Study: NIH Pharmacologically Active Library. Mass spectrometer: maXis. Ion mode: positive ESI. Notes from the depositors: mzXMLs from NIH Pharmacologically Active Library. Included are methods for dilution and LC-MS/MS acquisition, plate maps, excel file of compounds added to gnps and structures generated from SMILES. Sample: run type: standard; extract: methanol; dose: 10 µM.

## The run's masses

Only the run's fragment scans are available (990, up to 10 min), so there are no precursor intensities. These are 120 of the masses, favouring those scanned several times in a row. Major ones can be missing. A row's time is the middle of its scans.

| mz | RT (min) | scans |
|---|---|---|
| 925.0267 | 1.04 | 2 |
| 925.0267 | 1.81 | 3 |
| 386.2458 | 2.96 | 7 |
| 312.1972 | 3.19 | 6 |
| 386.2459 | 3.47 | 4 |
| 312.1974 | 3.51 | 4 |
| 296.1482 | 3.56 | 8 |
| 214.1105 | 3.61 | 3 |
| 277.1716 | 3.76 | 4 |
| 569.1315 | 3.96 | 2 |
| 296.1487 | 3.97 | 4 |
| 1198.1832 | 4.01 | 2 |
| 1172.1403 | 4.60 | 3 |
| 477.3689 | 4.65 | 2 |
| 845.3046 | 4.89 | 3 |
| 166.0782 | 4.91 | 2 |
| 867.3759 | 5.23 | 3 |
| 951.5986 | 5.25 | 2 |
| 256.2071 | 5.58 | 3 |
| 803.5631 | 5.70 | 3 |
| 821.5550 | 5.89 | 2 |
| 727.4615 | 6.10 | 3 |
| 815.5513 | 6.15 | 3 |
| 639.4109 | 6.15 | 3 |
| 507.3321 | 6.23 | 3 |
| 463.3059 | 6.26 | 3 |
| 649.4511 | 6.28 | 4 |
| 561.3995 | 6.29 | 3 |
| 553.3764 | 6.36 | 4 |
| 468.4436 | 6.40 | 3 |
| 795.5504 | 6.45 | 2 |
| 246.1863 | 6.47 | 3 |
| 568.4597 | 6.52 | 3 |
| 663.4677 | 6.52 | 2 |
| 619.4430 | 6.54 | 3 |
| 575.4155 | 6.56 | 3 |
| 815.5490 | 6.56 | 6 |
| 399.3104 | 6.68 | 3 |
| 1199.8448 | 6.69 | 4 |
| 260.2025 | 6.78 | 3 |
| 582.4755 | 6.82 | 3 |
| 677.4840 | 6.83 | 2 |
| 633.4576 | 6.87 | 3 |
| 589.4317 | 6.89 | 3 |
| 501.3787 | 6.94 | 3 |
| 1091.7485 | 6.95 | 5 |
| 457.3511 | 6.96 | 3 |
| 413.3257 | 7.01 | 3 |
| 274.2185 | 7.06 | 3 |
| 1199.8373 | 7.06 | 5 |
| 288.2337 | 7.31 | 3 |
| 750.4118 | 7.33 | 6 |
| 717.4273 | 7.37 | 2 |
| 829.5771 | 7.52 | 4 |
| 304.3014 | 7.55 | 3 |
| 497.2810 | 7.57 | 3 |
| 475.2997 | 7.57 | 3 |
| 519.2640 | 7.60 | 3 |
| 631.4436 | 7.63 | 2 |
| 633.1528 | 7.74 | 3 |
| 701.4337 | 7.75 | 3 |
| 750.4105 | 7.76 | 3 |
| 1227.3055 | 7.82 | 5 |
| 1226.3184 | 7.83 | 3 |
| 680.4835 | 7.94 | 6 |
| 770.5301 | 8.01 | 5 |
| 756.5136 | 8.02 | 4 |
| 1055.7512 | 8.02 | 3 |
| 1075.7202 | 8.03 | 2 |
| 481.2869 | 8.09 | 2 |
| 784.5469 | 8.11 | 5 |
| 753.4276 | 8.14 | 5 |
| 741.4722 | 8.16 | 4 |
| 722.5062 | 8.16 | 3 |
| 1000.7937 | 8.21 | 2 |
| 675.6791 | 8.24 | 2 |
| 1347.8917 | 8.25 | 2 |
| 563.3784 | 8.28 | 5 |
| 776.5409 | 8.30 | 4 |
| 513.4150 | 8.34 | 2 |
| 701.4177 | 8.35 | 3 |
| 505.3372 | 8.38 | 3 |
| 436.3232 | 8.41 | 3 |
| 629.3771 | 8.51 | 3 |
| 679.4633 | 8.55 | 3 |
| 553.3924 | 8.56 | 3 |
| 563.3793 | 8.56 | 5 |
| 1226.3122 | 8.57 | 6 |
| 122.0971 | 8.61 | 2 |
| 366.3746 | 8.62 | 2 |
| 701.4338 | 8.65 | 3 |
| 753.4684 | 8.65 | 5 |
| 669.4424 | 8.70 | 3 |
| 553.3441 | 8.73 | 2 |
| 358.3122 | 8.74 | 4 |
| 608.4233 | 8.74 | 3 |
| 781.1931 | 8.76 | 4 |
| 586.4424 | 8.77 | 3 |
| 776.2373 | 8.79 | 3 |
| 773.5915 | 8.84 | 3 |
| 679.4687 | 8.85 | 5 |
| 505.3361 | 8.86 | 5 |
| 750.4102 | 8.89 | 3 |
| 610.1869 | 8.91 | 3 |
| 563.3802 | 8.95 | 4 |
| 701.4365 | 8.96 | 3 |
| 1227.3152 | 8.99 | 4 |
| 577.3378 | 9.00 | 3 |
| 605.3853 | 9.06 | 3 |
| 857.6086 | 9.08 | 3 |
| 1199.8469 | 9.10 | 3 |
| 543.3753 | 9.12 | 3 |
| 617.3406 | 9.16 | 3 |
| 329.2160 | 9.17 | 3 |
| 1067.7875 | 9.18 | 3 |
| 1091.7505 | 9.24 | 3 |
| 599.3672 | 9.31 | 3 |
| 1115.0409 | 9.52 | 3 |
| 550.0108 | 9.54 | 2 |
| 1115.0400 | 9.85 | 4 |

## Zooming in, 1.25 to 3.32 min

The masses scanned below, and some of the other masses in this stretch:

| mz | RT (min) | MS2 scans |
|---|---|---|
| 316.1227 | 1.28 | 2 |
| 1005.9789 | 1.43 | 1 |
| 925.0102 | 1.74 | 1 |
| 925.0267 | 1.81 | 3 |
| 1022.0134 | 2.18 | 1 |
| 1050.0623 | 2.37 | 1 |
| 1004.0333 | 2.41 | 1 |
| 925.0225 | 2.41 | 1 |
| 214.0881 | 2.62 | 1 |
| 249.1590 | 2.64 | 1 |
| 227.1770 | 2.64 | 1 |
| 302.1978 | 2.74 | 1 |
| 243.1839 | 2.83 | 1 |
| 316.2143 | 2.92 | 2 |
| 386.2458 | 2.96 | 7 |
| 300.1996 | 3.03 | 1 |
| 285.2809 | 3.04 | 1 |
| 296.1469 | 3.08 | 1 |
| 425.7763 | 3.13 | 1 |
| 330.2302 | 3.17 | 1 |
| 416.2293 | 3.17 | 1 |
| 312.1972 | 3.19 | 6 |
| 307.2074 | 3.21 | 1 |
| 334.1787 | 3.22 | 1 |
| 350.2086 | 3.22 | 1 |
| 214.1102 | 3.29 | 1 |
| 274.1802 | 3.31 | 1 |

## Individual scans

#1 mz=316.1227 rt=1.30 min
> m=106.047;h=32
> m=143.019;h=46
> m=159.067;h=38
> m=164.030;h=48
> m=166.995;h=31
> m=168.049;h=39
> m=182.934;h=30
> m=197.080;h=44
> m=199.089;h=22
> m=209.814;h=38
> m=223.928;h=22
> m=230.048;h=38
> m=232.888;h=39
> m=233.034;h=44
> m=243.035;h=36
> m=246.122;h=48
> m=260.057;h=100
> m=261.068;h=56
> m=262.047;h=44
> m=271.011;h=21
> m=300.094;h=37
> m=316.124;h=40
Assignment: Tentatively Bumetrizole, Cc1cc(-n2nc3ccc(Cl)cc3n2)c(O)c(C(C)(C)C)c1 (C17H18ClN3O, [M+H]+). Some main peaks are unassigned, so the spectrum may be mixed.

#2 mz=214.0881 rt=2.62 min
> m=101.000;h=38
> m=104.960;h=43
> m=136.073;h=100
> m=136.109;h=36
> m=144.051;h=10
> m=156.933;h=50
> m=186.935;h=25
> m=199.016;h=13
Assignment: Ion formula probably C10H16NO2S+. A better scan would help confirm this. Some main peaks are unassigned, so the spectrum may be mixed.

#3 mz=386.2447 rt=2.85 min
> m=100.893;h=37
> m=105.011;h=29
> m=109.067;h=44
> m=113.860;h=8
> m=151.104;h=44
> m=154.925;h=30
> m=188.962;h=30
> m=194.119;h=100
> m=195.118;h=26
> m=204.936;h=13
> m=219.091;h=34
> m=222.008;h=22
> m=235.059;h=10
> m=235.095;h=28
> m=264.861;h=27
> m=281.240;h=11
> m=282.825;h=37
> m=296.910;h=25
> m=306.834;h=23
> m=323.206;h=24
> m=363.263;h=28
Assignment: [M+H]+ of C22H31N3O3, probably COc1ccccc1N1CCN(CCN2C(=O)CC3(CCCC3)CC2=O)CC1. Some main peaks are unassigned, so the spectrum may be mixed.

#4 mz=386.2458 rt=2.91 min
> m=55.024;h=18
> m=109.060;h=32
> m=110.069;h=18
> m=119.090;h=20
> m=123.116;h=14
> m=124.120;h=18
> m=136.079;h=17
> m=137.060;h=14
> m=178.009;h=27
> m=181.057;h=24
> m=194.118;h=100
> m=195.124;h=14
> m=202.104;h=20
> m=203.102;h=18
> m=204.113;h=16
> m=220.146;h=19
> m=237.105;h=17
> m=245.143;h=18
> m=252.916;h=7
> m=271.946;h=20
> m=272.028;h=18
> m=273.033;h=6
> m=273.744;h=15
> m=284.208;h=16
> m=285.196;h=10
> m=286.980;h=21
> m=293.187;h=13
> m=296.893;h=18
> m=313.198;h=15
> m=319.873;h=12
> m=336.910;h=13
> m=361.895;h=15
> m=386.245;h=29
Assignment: [M+H]+ of C22H31N3O3, probably COc1ccccc1N1CCN(CCN2C(=O)CC3(CCCC3)CC2=O)CC1. Some main peaks are unassigned, so the spectrum may be mixed.

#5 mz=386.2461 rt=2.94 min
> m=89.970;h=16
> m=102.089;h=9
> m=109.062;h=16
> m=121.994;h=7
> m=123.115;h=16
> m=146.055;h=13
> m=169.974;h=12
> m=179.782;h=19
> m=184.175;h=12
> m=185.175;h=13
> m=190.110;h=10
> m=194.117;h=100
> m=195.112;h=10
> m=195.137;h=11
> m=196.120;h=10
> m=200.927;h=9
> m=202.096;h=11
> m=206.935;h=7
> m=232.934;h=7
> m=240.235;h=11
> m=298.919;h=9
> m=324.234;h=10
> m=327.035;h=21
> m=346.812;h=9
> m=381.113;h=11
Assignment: [M+H]+ of C22H31N3O3, probably COc1ccccc1N1CCN(CCN2C(=O)CC3(CCCC3)CC2=O)CC1. Likely class: Diazinanes.
Structure candidates for C22H31N3O3 [M+H]+, most likely first:
- COc1ccccc1N1CCN(CCN2C(=O)CC3(CCCC3)CC2=O)CC1, p=83%
- something else, p=17%
Peaks:
- 109.062 C2H9N2O3+
- 123.115 C9H15+
- 146.055 C4H8N3O3+
- 194.117 C11H16NO2+ (loss of C11H16N2O)
- 195.112 C10H15N2O2+ (loss of C12H17NO)
- 195.137 C12H19O2+ (loss of C10H13N3O)
- 202.096 C11H12N3O+ (loss of C11H20O2)

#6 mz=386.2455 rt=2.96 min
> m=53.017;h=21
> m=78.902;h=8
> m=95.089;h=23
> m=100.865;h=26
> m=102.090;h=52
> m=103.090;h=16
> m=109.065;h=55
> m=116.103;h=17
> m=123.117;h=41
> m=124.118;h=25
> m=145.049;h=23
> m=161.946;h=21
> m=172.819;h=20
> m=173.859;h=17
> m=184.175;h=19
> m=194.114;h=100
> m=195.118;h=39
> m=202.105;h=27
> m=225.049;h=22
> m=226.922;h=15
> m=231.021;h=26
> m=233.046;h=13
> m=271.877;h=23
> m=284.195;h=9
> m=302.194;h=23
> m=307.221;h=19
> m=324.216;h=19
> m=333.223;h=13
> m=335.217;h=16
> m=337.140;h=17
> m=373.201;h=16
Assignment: Ion formula probably C22H32N3O3+. Some main peaks are unassigned, so the spectrum may be mixed.

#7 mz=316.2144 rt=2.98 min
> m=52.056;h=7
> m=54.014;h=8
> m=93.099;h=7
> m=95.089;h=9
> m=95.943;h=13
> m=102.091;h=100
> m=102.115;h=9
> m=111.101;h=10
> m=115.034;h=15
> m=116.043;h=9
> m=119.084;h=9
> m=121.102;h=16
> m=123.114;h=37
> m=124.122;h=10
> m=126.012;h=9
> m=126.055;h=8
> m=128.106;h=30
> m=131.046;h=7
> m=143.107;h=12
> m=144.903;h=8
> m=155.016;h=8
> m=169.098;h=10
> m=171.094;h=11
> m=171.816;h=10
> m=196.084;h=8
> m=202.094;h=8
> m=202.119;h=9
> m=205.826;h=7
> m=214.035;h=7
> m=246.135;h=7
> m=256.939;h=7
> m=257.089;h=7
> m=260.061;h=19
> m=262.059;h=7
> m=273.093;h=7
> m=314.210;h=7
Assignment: Ion formula probably C16H30NO5+. A better scan would help confirm this.
Structure candidates, most likely first:
- COC(=O)CCC(=O)OCCN1C(C)(C)CC(O)CC1(C)C as [M+H]+, p=10%
- CCC=CC[N+](C)(CCOC)CCOC(=O)CCC(=O)OC as [M]+, p=5%
- COC(=O)CCC(=O)OCCN1C(C)(C)CCC(O)C1(C)C as [M+H]+, p=3%
- something else, p=82%
Peaks:
- 102.091 C5H12NO+
- 119.084 C9H11+
- 121.102 C9H13+ (loss of C7H17NO5)
- 126.055 C6H8NO2+ (loss of C10H22O3)
- 128.106 C7H14NO+ (loss of C9H16O4)
- 143.107 C8H15O2+ (loss of C8H15NO3)
- 246.135 C11H20NO5+ (loss of C5H10)

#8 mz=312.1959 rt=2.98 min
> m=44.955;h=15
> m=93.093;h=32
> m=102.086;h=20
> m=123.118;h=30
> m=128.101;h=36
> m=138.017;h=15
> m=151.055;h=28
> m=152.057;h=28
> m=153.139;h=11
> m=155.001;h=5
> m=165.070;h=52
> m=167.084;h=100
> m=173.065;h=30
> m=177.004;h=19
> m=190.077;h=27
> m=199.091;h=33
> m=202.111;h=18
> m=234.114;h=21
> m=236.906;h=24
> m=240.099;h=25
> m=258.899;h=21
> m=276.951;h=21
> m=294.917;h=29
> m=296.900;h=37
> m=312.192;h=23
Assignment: Ion C20H26NO2+, likely [M+H]+ of C20H25NO2; structure open. Some main peaks are unassigned, so the spectrum may be mixed.

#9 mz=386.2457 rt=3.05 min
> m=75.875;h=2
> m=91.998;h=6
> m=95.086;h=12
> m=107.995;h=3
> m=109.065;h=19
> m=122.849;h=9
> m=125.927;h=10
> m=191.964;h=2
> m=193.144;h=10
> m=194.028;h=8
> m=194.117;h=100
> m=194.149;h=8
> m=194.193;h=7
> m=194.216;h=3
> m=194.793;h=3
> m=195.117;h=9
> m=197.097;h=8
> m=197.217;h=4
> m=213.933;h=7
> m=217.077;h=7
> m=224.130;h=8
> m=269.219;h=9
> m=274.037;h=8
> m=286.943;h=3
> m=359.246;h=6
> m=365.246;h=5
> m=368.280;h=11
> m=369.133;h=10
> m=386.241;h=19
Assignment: [M+H]+ of C22H31N3O3, probably COc1ccccc1N1CCN(CCN2C(=O)CC3(CCCC3)CC2=O)CC1. Likely class: Diazinanes.
Structure candidates for C22H31N3O3 [M+H]+, most likely first:
- COc1ccccc1N1CCN(CCN2C(=O)CC3(CCCC3)CC2=O)CC1, p=83%
- something else, p=17%
Peaks:
- 95.086 C7H11+
- 109.065 C7H9O+
- 194.117 C11H16NO2+ (loss of C11H16N2O)
- 194.149 C7H20N3O3+ (loss of C15H12)
- 195.117 C15H15+ (loss of C7H17N3O3)
- 197.097 C14H13O+ (loss of C8H19N3O2)
- 386.241 C22H32N3O3+ precursor

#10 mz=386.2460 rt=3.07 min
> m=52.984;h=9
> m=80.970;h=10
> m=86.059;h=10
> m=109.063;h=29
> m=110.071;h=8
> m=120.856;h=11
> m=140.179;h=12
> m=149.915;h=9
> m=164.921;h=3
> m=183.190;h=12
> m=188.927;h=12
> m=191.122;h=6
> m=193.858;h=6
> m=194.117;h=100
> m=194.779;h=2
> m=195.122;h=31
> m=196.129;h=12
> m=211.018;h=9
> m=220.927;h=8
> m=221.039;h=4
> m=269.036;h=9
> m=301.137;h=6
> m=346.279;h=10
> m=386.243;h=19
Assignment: [M+H]+ of C22H31N3O3, probably COc1ccccc1N1CCN(CCN2C(=O)CC3(CCCC3)CC2=O)CC1. Likely class: Diazinanes.
Structure candidates for C22H31N3O3 [M+H]+, most likely first:
- COc1ccccc1N1CCN(CCN2C(=O)CC3(CCCC3)CC2=O)CC1, p=83%
- something else, p=17%
Peaks:
- 86.059 C4H8NO+
- 110.071 C5H8N3+
- 194.117 C11H16NO2+ (loss of C11H16N2O)
- 386.243 C22H32N3O3+ precursor

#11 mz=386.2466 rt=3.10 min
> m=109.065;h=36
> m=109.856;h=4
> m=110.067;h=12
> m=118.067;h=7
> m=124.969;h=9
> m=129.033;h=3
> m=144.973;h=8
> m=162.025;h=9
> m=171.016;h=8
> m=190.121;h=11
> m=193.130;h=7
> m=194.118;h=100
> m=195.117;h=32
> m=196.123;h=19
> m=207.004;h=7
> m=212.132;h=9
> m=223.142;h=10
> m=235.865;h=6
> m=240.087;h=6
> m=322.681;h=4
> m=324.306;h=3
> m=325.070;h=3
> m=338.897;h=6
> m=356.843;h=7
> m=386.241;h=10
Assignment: [M+H]+ of C22H31N3O3, probably COc1ccccc1N1CCN(CCN2C(=O)CC3(CCCC3)CC2=O)CC1. Likely class: Diazinanes.
Structure candidates for C22H31N3O3 [M+H]+, most likely first:
- COc1ccccc1N1CCN(CCN2C(=O)CC3(CCCC3)CC2=O)CC1, p=83%
- something else, p=17%
Peaks:
- 109.065 C7H9O+
- 190.121 C12H16NO+ (loss of C10H16N2O2)
- 194.118 C11H16NO2+ (loss of C11H16N2O)
- 195.117 C15H15+ (loss of C7H17N3O3)
- 223.142 C12H19N2O2+ (loss of C10H13NO)
- 386.241 C22H32N3O3+ precursor

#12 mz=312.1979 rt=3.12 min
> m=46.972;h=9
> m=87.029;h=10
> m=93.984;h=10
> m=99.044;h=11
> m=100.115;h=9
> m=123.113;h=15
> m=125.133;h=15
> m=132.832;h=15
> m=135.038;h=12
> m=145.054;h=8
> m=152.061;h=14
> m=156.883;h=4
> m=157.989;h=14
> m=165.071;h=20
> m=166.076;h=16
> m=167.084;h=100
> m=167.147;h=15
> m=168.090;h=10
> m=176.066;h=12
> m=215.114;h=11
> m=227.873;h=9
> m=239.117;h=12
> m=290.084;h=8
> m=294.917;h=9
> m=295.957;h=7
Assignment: The ion is C20H26NO2+. Likely class: Benzene and substituted derivatives.
Peaks:
- 99.044 C5H7O2+
- 125.133 C9H17+ (loss of C11H9NO2)
- 165.071 C13H9+ (loss of C7H17NO2)
- 167.084 C13H11+ (loss of C7H15NO2)

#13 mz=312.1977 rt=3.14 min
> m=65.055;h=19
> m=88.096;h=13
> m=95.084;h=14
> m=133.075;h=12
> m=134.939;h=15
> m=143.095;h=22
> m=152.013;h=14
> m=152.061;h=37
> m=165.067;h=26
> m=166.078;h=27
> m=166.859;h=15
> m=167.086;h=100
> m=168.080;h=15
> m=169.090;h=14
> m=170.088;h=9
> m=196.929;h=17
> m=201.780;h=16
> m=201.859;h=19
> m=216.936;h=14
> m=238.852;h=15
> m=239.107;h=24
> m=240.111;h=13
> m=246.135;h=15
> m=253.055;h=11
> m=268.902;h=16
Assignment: Tentatively Adiphenine, CCN(CC)CCOC(=O)C(c1ccccc1)c1ccccc1 (C20H25NO2, [M+H]+). Likely class: Benzene and substituted derivatives.
Structure candidates for C20H25NO2 [M+H]+, most likely first:
- Adiphenine, CCN(CC)CCOC(=O)C(c1ccccc1)c1ccccc1, p=57%
- something else, p=43%
Peaks:
- 95.084 C7H11+
- 165.067 C13H9+ (loss of C7H17NO2)
- 167.086 C13H11+ (loss of C7H15NO2)
- 168.080 C12H10N+ (loss of C8H16O2)
- 239.107 C16H15O2+ (loss of C4H11N)

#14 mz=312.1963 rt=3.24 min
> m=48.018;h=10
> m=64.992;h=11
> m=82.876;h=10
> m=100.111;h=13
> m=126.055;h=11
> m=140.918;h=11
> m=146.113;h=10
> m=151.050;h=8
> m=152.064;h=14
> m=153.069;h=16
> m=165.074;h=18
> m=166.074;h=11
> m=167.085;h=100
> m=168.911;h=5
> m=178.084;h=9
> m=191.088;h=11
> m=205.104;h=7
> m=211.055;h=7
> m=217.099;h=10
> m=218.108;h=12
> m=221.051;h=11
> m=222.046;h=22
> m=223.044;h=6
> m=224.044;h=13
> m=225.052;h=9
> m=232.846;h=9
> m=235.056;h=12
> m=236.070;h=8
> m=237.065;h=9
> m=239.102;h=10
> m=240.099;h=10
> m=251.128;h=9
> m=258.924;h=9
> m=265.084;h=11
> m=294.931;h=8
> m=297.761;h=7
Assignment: Tentatively Adiphenine, CCN(CC)CCOC(=O)C(c1ccccc1)c1ccccc1 (C20H25NO2, [M+H]+). Some main peaks are unassigned, so the spectrum may be mixed.

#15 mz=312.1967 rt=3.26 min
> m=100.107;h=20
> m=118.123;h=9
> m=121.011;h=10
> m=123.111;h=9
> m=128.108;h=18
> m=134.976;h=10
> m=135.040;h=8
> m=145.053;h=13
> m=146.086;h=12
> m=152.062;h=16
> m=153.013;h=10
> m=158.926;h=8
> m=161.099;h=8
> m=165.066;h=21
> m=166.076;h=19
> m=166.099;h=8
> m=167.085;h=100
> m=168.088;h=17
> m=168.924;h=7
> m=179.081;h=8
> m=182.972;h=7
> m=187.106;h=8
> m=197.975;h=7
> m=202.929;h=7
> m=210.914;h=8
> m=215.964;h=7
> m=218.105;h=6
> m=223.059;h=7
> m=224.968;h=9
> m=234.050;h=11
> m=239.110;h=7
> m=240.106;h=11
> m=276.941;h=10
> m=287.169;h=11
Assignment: Tentatively Adiphenine, CCN(CC)CCOC(=O)C(c1ccccc1)c1ccccc1 (C20H25NO2, [M+H]+). Likely class: Benzene and substituted derivatives.
Structure candidates for C20H25NO2 [M+H]+, most likely first:
- Adiphenine, CCN(CC)CCOC(=O)C(c1ccccc1)c1ccccc1, p=57%
- something else, p=43%
Peaks:
- 118.123 C6H16NO+ (loss of C14H10O)
- 128.108 C7H14NO+ (loss of C13H12O)
- 167.085 C13H11+ (loss of C7H15NO2)

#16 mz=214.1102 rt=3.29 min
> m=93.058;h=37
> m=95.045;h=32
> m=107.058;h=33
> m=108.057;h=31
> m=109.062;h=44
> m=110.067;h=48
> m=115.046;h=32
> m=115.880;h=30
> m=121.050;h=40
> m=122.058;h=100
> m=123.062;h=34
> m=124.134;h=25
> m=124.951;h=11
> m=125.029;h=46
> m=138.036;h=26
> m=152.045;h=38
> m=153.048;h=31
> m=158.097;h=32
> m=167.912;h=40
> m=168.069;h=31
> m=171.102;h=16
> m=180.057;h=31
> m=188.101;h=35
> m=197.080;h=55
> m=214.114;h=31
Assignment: C11H11N5, seen as [M+H]+; assigned to phenazopyridine, N=c1ccc(N=Nc2ccccc2)c(N)[nH]1. Some main peaks are unassigned, so the spectrum may be mixed.

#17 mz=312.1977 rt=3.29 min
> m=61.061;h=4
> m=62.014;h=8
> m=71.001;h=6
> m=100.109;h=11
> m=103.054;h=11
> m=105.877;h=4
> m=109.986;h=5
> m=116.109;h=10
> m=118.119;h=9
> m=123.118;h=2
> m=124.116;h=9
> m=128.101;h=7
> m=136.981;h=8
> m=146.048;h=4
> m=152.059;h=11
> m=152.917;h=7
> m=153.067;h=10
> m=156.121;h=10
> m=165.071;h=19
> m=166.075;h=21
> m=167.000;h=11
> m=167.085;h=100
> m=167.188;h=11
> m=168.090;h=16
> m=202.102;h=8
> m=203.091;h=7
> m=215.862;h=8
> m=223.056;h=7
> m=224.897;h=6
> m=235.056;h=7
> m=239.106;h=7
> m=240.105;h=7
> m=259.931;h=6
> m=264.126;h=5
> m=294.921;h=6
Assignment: The ion is C20H26NO2+. Likely class: Benzene and substituted derivatives.
Peaks:
- 103.054 C8H7+
- 165.071 C13H9+ (loss of C7H17NO2)
- 167.085 C13H11+ (loss of C7H15NO2)
- 239.106 C16H15O2+ (loss of C4H11N)

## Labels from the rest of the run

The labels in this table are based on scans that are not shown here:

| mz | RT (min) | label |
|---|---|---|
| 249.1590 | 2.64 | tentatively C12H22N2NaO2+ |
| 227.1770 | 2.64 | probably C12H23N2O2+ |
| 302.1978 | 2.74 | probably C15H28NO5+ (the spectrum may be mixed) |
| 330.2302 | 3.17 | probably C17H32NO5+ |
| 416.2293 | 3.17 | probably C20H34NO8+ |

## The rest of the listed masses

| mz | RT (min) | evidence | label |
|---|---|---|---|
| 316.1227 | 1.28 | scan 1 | tentatively Bumetrizole, C17H18ClN3O [M+H]+ (the spectrum may be mixed), usually a lab contaminant |
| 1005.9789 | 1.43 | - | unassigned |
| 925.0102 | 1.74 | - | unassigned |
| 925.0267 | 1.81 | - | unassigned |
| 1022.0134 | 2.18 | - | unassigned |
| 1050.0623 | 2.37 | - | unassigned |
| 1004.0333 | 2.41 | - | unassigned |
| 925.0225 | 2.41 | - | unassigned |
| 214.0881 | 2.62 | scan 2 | tentatively C10H16NO2S+ (the spectrum may be mixed) |
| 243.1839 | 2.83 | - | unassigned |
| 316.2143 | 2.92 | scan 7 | tentatively C16H30NO5+ |
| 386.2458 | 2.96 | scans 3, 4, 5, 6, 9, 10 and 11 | likely COc1ccccc1N1CCN(CCN2C(=O)CC3(CCCC3)CC2=O)CC1, C22H31N3O3 [M+H]+ (the spectrum may be mixed) |
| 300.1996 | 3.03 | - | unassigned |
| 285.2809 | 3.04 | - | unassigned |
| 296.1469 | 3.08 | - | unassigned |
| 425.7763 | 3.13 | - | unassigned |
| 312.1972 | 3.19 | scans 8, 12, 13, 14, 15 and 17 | tentatively Adiphenine, C20H25NO2 [M+H]+ |
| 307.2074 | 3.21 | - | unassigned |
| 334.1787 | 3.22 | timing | probably [M+Na]+ of the molecule that gives 312.1972 (tentatively Adiphenine) |
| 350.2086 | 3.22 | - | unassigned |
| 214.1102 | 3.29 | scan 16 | likely phenazopyridine, C11H11N5 [M+H]+ (the spectrum may be mixed) |
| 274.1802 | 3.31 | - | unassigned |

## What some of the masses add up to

- At 3.19 min, 2 masses probably come from one molecule, tentatively Adiphenine (C20H25NO2): 312.1972 [M+H]+ and 334.1787 [M+Na]+.